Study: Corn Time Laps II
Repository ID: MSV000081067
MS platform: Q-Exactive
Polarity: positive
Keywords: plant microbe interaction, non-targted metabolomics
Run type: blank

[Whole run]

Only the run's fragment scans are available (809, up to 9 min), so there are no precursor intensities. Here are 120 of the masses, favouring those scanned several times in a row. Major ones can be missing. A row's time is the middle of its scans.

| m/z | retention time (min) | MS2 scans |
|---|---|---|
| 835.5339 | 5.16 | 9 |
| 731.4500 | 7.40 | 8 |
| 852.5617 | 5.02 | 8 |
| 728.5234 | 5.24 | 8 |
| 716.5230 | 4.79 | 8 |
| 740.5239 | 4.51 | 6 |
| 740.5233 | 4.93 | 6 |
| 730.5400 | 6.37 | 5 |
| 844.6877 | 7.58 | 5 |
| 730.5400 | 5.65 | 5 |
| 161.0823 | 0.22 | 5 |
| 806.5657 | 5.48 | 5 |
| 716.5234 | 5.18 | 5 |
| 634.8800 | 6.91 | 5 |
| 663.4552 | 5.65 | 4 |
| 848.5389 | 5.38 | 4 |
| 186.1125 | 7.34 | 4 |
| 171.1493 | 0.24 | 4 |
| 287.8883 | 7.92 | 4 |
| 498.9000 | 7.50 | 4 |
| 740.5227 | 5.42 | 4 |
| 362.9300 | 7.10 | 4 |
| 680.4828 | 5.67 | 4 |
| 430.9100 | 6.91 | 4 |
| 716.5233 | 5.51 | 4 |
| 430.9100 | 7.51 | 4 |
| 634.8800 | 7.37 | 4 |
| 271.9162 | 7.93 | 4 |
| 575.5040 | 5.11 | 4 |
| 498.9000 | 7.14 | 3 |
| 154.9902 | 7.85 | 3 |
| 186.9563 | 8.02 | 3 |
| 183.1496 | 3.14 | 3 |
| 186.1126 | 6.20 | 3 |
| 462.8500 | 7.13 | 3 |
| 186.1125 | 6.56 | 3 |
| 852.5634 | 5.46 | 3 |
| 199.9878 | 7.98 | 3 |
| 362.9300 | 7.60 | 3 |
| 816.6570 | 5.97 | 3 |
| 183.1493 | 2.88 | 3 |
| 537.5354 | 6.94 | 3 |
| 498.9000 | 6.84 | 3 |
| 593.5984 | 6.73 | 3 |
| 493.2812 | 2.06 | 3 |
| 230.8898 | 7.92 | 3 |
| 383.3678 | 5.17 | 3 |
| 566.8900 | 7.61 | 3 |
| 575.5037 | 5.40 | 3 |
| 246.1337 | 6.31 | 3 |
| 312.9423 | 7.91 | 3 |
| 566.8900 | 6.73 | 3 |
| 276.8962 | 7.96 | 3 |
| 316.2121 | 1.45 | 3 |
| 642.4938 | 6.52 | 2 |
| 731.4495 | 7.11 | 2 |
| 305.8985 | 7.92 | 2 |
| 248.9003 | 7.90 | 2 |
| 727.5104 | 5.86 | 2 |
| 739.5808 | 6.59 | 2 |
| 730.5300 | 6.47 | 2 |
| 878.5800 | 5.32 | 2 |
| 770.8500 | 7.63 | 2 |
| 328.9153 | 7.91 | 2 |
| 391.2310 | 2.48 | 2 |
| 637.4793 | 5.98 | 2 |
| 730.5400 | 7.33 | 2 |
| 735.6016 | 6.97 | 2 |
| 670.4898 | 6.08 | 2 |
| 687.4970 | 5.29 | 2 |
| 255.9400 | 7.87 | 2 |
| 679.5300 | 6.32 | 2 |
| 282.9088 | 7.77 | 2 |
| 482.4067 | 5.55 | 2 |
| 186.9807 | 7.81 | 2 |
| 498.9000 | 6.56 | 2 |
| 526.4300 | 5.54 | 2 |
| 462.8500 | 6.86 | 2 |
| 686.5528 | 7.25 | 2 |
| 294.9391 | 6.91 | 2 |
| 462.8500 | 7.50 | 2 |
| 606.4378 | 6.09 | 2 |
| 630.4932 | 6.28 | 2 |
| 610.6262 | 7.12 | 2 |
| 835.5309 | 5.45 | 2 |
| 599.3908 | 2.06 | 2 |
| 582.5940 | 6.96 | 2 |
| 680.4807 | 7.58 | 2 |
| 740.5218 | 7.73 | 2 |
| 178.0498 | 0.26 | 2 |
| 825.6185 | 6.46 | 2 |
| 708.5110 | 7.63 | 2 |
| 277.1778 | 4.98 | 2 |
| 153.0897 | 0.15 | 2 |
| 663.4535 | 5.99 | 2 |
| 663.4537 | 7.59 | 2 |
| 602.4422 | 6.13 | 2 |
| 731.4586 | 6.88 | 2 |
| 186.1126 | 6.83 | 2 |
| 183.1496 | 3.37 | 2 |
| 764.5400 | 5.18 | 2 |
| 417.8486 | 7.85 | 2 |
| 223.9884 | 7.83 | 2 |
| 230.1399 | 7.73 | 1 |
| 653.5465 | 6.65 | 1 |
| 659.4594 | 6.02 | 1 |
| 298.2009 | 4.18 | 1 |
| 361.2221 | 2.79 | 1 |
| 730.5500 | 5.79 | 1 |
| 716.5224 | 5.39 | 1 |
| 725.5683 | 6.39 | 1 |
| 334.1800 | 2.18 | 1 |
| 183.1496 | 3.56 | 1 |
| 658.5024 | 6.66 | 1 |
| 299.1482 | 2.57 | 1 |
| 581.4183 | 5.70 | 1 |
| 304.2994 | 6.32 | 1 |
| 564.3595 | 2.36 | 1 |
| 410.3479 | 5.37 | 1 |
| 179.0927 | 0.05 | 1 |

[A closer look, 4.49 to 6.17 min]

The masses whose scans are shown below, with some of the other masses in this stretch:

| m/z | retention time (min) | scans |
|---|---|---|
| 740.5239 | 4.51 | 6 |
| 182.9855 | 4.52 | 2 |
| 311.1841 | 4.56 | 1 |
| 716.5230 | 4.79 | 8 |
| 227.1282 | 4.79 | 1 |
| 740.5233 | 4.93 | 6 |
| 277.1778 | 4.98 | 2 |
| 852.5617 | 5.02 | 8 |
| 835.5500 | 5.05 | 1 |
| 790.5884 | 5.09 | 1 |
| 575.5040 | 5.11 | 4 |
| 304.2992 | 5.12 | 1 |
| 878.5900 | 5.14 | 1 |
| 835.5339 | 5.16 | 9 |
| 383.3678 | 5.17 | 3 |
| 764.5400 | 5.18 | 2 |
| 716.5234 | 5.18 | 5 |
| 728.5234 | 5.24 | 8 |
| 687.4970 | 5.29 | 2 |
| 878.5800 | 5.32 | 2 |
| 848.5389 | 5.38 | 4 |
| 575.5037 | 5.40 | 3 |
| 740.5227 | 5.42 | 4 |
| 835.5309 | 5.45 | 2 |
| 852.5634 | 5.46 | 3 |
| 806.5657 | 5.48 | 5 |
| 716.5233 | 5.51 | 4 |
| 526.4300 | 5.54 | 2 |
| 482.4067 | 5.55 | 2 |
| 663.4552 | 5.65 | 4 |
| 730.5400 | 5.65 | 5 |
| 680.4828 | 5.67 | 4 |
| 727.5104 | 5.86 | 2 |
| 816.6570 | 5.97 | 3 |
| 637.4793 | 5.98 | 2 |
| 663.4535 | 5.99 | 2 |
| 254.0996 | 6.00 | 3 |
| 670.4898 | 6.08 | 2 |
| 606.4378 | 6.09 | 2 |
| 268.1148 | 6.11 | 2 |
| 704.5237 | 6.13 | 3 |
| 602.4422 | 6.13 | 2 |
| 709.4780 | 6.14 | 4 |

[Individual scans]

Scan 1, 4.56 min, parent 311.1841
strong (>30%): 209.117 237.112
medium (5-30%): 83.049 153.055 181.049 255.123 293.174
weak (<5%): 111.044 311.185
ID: Likely formula C17H26O5 ([M+H]+, ion C17H27O5+).
Peak formulas, by exact mass: 311.185 precursor | 293.174 C17H25O4+ loss of H2O | 255.123 C13H19O5+ loss of C4H8 | 237.112 C13H17O4+ loss of C4H10O | 209.117 C12H17O3+ | 181.049 C9H9O4+ | 153.055 C8H9O3+ | 83.049 C5H7O+

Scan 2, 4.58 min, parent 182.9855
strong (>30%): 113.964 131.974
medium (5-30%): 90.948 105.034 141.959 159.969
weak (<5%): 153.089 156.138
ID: Reads as inorganic or metal-containing ion.

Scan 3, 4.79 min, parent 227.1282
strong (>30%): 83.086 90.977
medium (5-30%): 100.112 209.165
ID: Tentatively 1,6-Bis(acryloyloxy)hexane, C=CC(=O)OCCCCCCOC(=O)C=C or a related isomer (C12H18O4, [M+H]+).
Peak formulas, by exact mass: 83.086 C6H11+
Ranked candidates for C12H18O4 [M+H]+: 1,6-Bis(acryloyloxy)hexane, C=CC(=O)OCCCCCCOC(=O)C=C 38% | (3-methyl-5-prop-2-enoyloxypentyl) prop-2-enoate, C=CC(=O)OCCC(C)CCOC(=O)C=C 3% | 5-prop-2-enoyloxyhexyl prop-2-enoate, C=CC(=O)OCCCCC(C)OC(=O)C=C 3% | other 56%

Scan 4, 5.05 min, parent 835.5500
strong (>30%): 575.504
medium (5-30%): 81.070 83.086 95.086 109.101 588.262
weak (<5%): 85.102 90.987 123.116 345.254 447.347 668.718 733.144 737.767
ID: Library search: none. No formula scored well. Low-mass fragments fit 109.101 C8H13+, 95.086 C7H11+, 83.086 C6H11+, 81.070 C6H9+.

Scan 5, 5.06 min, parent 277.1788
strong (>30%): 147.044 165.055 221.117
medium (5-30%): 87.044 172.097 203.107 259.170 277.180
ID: [M+H]+ of C17H24O3, probably 3,5-Di-tert-butyl-4-hydroxycinnamic acid, (E)-, CC(C)(C)c1cc(C=CC(=O)O)cc(C(C)(C)C)c1O. Likely class: Cinnamic acids and derivatives.
Peak formulas, by exact mass: 277.180 precursor | 259.170 C17H23O2+ loss of H2O | 221.117 C13H17O3+ (*c1cc(C=CC(=O)O)cc(C(C)(C)C)c1O) | 203.107 C13H15O2+ loss of C4H10O | 165.055 C9H9O3+ | 147.044 C9H7O2+ coumaroyl acylium | 87.044 C4H7O2+
Ranked candidates for C17H24O3 [M+H]+: 3,5-Di-tert-butyl-4-hydroxycinnamic acid, (E)-, CC(C)(C)c1cc(C=CC(=O)O)cc(C(C)(C)C)c1O 71% | other 29%

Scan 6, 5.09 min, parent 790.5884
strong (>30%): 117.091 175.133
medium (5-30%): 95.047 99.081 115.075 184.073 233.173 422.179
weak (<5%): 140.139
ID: [M+NH4]+ of C39H80O14, probably CC(O)COC(C)COC(C)COC(C)COC(C)COC(C)COC(C)COC(C)COC(C)COC(C)COC(C)COC(C)COC(C)CO. Likely class: Organooxygen compounds.
Peak formulas, by exact mass: 175.133 C9H19O3+ | 117.091 C6H13O2+ | 115.075 C6H11O2+ | 99.081 C6H11O+
Ranked candidates for C39H80O14 [M+NH4]+: CC(O)COC(C)COC(C)COC(C)COC(C)COC(C)COC(C)COC(C)COC(C)COC(C)COC(C)COC(C)COC(C)CO 74% | other 26%

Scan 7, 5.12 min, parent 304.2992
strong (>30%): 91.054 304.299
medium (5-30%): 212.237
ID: [M]+ of C21H38N: Benzododecinium, CCCCCCCCCCCC[N+](C)(C)Cc1ccccc1, or an isomer much like it.
Peak formulas, by exact mass: 304.299 precursor | 212.237 C14H30N+ loss of C7H8 | 91.054 C7H7+

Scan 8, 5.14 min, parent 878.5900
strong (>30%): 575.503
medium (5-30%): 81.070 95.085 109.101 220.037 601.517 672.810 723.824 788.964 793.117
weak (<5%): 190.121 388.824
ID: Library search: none. No formula scored well. Low-mass fragments fit 109.101 C8H13+, 95.085 C7H11+, 81.070 C6H9+.

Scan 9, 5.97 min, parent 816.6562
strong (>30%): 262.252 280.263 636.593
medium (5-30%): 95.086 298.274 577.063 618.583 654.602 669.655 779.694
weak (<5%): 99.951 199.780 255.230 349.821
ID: A weak lead: HexCer 40:1;O4, C46H89NO10, [M+H]+.
Peak formulas, by exact mass: 654.602 C40H80NO5+ | 636.593 C40H78NO4+ | 618.583 C40H76NO3+ | 298.274 C18H36NO2+ | 280.263 C18H34NO+ | 262.252 C18H32N+ | 95.086 C7H11+

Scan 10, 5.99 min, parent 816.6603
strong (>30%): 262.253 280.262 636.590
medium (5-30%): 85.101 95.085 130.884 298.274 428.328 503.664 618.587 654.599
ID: A weak lead: HexCer 40:1;O4, C46H89NO10, [M+H]+. A better scan would help confirm this.
Peak formulas, by exact mass: 654.599 C44H78O3+• | 636.590 C40H78NO4+ | 298.274 C18H36NO2+ | 280.262 C18H34NO+ | 262.253 C18H32N+ | 95.085 C7H11+ | 85.101 C6H13+

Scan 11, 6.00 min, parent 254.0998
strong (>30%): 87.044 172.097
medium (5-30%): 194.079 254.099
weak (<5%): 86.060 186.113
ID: Tentatively 2-[acetyl(2-acetyloxyethyl)amino]ethyl acetate, CC(=O)OCCN(CCOC(C)=O)C(C)=O (C10H17NO5, [M+Na]+). Likely class: Carboxylic acids and derivatives.
Peak formulas, by exact mass: 254.099 precursor | 194.079 C8H13NNaO3+ loss of C2H4O2 | 172.097 C8H14NO3+ loss of C2H3NaO2 | 87.044 C4H7O2+
Ranked candidates for C10H17NO5 [M+Na]+: 2-[acetyl(2-acetyloxyethyl)amino]ethyl acetate, CC(=O)OCCN(CCOC(C)=O)C(C)=O 65% | other 35%

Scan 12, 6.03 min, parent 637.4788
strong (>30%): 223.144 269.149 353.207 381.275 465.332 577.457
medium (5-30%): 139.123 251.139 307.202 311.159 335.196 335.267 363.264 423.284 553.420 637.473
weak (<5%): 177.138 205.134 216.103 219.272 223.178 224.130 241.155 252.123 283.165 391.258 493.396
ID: Likely formula C36H64N2O7 ([M+H]+, ion C36H65N2O7+). Another ion of the same compound would help confirm this.
Peak formulas, by exact mass: 637.473 precursor | 577.457 C34H61N2O5+ loss of C2H4O2 | 553.420 C31H57N2O6+ loss of C5H8O | 465.332 C26H45N2O5+ | 423.284 C23H39N2O5+ | 381.275 C21H37N2O4+ | 363.264 C21H35N2O3+ | 353.207 C18H29N2O5+ | 335.196 C18H27N2O4+ | 311.159 C15H23N2O5+ | 307.202 C17H27N2O3+ | 269.149 C13H21N2O4+ | 251.139 C13H19N2O3+ | 223.144 C12H19N2O2+ | 139.123 C8H15N2+

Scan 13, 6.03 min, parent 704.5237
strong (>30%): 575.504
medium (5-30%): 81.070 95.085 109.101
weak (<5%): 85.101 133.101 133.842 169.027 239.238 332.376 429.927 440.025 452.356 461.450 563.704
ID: Tentatively CCCCCC=CCC=CCCCCCCCC(=O)OC(COC(=O)CCCCCCCCCCCCCCC)COP(=O)(O)OC or a related isomer (C38H71O8P, [M+NH4]+). Likely class: Glycerophospholipids.
Peak formulas, by exact mass: 575.504 C37H67O4+ | 169.027 C4H10O5P+ | 109.101 C8H13+ | 95.085 C7H11+ | 85.101 C6H13+ | 81.070 C6H9+

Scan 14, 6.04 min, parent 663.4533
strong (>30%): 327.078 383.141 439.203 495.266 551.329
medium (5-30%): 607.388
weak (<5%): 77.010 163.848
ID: [M+H]+ of C42H63O4P; probably Tris(2,4-di-tert-butylphenyl)phosphate, CC(C)(C)c1ccc(OP(=O)(Oc2ccc(C(C)(C)C)cc2C(C)(C)C)Oc2ccc(C(C)(C)C)cc2C(C)(C)C)c(C(C)(C)C)c1 or a near isomer. Likely class: Organic phosphoric acids and derivatives.
Peak formulas, by exact mass: 607.388 C38H56O4P+ loss of C4H8 | 551.329 C34H48O4P+ | 495.266 C30H40O4P+ | 439.203 C26H32O4P+ | 383.141 C22H24O4P+
Ranked candidates for C42H63O4P [M+H]+: Tris(2,4-di-tert-butylphenyl)phosphate, CC(C)(C)c1ccc(OP(=O)(Oc2ccc(C(C)(C)C)cc2C(C)(C)C)Oc2ccc(C(C)(C)C)cc2C(C)(C)C)c(C(C)(C)C)c1 40% | tris(3,5-ditert-butylphenyl) phosphate, CC(C)(C)c1cc(OP(=O)(Oc2cc(C(C)(C)C)cc(C(C)(C)C)c2)Oc2cc(C(C)(C)C)cc(C(C)(C)C)c2)cc(C(C)(C)C)c1 5% | tris[2-(2,4,4-trimethylpentan-2-yl)phenyl] phosphate, CC(C)(C)CC(C)(C)c1ccccc1OP(=O)(Oc1ccccc1C(C)(C)CC(C)(C)C)Oc1ccccc1C(C)(C)CC(C)(C)C 5% | other 50%

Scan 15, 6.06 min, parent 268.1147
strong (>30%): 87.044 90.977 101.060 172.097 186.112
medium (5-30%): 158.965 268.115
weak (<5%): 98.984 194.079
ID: Likely formula C11H19NO5 ([M+Na]+, ion C11H19NNaO5+). Likely class: Carboxylic acids and derivatives. Another ion of the same compound would help confirm this.
Peak formulas, by exact mass: 268.115 precursor | 186.112 C9H16NO3+ loss of C2H3NaO2 | 172.097 C8H14NO3+ loss of C3H5NaO2 | 101.060 C5H9O2+ | 87.044 C4H7O2+

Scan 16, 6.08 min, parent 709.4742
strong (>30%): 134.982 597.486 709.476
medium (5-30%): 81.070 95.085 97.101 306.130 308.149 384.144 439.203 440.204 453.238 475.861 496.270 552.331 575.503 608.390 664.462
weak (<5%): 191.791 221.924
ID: Likely formula C38H71O8P ([M+Na]+, ion C38H71NaO8P+).

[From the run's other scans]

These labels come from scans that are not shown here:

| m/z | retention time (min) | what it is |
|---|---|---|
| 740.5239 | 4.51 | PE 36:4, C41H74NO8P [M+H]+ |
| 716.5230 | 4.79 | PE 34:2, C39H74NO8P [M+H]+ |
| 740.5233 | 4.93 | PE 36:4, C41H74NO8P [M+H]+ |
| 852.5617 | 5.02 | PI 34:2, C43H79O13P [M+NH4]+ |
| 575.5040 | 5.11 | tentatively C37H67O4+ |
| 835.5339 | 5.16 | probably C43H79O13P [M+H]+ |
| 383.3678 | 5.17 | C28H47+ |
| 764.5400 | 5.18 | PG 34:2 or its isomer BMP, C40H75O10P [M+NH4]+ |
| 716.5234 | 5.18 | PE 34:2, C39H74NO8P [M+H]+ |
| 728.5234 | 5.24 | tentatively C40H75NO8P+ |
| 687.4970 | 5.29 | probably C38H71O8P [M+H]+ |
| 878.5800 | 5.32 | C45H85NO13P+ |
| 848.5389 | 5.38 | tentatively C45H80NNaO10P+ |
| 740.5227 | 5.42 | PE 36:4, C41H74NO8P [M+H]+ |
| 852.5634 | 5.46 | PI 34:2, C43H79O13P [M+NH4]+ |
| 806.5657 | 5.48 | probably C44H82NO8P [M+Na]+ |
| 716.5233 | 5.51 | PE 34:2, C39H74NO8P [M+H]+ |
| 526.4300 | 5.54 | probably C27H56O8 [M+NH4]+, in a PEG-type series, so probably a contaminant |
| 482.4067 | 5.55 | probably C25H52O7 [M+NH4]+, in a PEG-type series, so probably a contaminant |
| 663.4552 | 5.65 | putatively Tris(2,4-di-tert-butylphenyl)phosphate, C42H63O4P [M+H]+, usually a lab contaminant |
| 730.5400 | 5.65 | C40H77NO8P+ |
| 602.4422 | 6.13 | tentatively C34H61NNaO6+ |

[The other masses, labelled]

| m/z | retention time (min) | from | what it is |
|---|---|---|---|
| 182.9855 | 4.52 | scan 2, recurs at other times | probably an inorganic or metal-containing ion (perhaps background, or a peak's tail) |
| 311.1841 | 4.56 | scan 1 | probably C17H26O5 [M+H]+ |
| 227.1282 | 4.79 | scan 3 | tentatively 1,6-Bis(acryloyloxy)hexane or an isomer, C12H18O4 [M+H]+, usually a lab contaminant |
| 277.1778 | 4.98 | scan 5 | likely 3,5-Di-tert-butyl-4-hydroxycinnamic acid, (E)-, C17H24O3 [M+H]+, usually a lab contaminant |
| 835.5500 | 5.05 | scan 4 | unlabelled |
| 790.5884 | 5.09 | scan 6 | likely CC(O)COC(C)COC(C)COC(C)COC(C)COC(C)COC(C)COC(C)COC(C)COC(C)COC(C)COC(C)COC(C)CO, C39H80O14 [M+NH4]+, usually a lab contaminant |
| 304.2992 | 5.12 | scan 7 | Benzododecinium or an isomer, C21H38N [M]+, usually a lab contaminant |
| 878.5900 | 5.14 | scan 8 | unlabelled |
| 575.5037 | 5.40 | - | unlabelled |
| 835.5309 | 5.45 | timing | probably [M+H]+ of the molecule that gives 852.5634 (PI 34:2) |
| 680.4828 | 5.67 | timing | probably [M+NH4]+ of the molecule that gives 663.4552 (putatively Tris(2,4-di-tert-butylphenyl)phosphate), usually a lab contaminant |
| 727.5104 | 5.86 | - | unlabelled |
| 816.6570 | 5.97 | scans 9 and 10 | tentatively HexCer 40:1;O4, C46H89NO10 [M+H]+ |
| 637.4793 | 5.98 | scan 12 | probably C36H64N2O7 [M+H]+ |
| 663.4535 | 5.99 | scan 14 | likely Tris(2,4-di-tert-butylphenyl)phosphate or an isomer, C42H63O4P [M+H]+, usually a lab contaminant |
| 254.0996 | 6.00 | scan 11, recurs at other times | tentatively 2-[acetyl(2-acetyloxyethyl)amino]ethyl acetate, C10H17NO5 [M+Na]+, usually a lab contaminant (perhaps background, or a peak's tail) |
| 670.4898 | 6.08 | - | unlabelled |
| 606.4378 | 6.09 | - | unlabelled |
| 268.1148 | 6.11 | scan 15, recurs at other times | probably C11H19NO5 [M+Na]+ (perhaps background, or a peak's tail) |
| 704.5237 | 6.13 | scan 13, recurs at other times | tentatively CCCCCC=CCC=CCCCCCCCC(=O)OC(COC(=O)CCCCCCCCCCCCCCC)COP(=O)(O)OC or an isomer, C38H71O8P [M+NH4]+ (perhaps background, or a peak's tail) |
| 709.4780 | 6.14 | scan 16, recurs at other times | probably C38H71O8P [M+Na]+ (perhaps background, or a peak's tail) |

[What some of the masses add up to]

- At 5.46 min, 2 masses probably come from one molecule, PI 34:2 (C43H79O13P): 852.5634 [M+NH4]+ and 835.5309 [M+H]+.
- At 5.65 min, 2 masses probably come from one molecule, putatively Tris(2,4-di-tert-butylphenyl)phosphate (C42H63O4P), usually a lab contaminant: 663.4552 [M+H]+ and 680.4828 [M+NH4]+.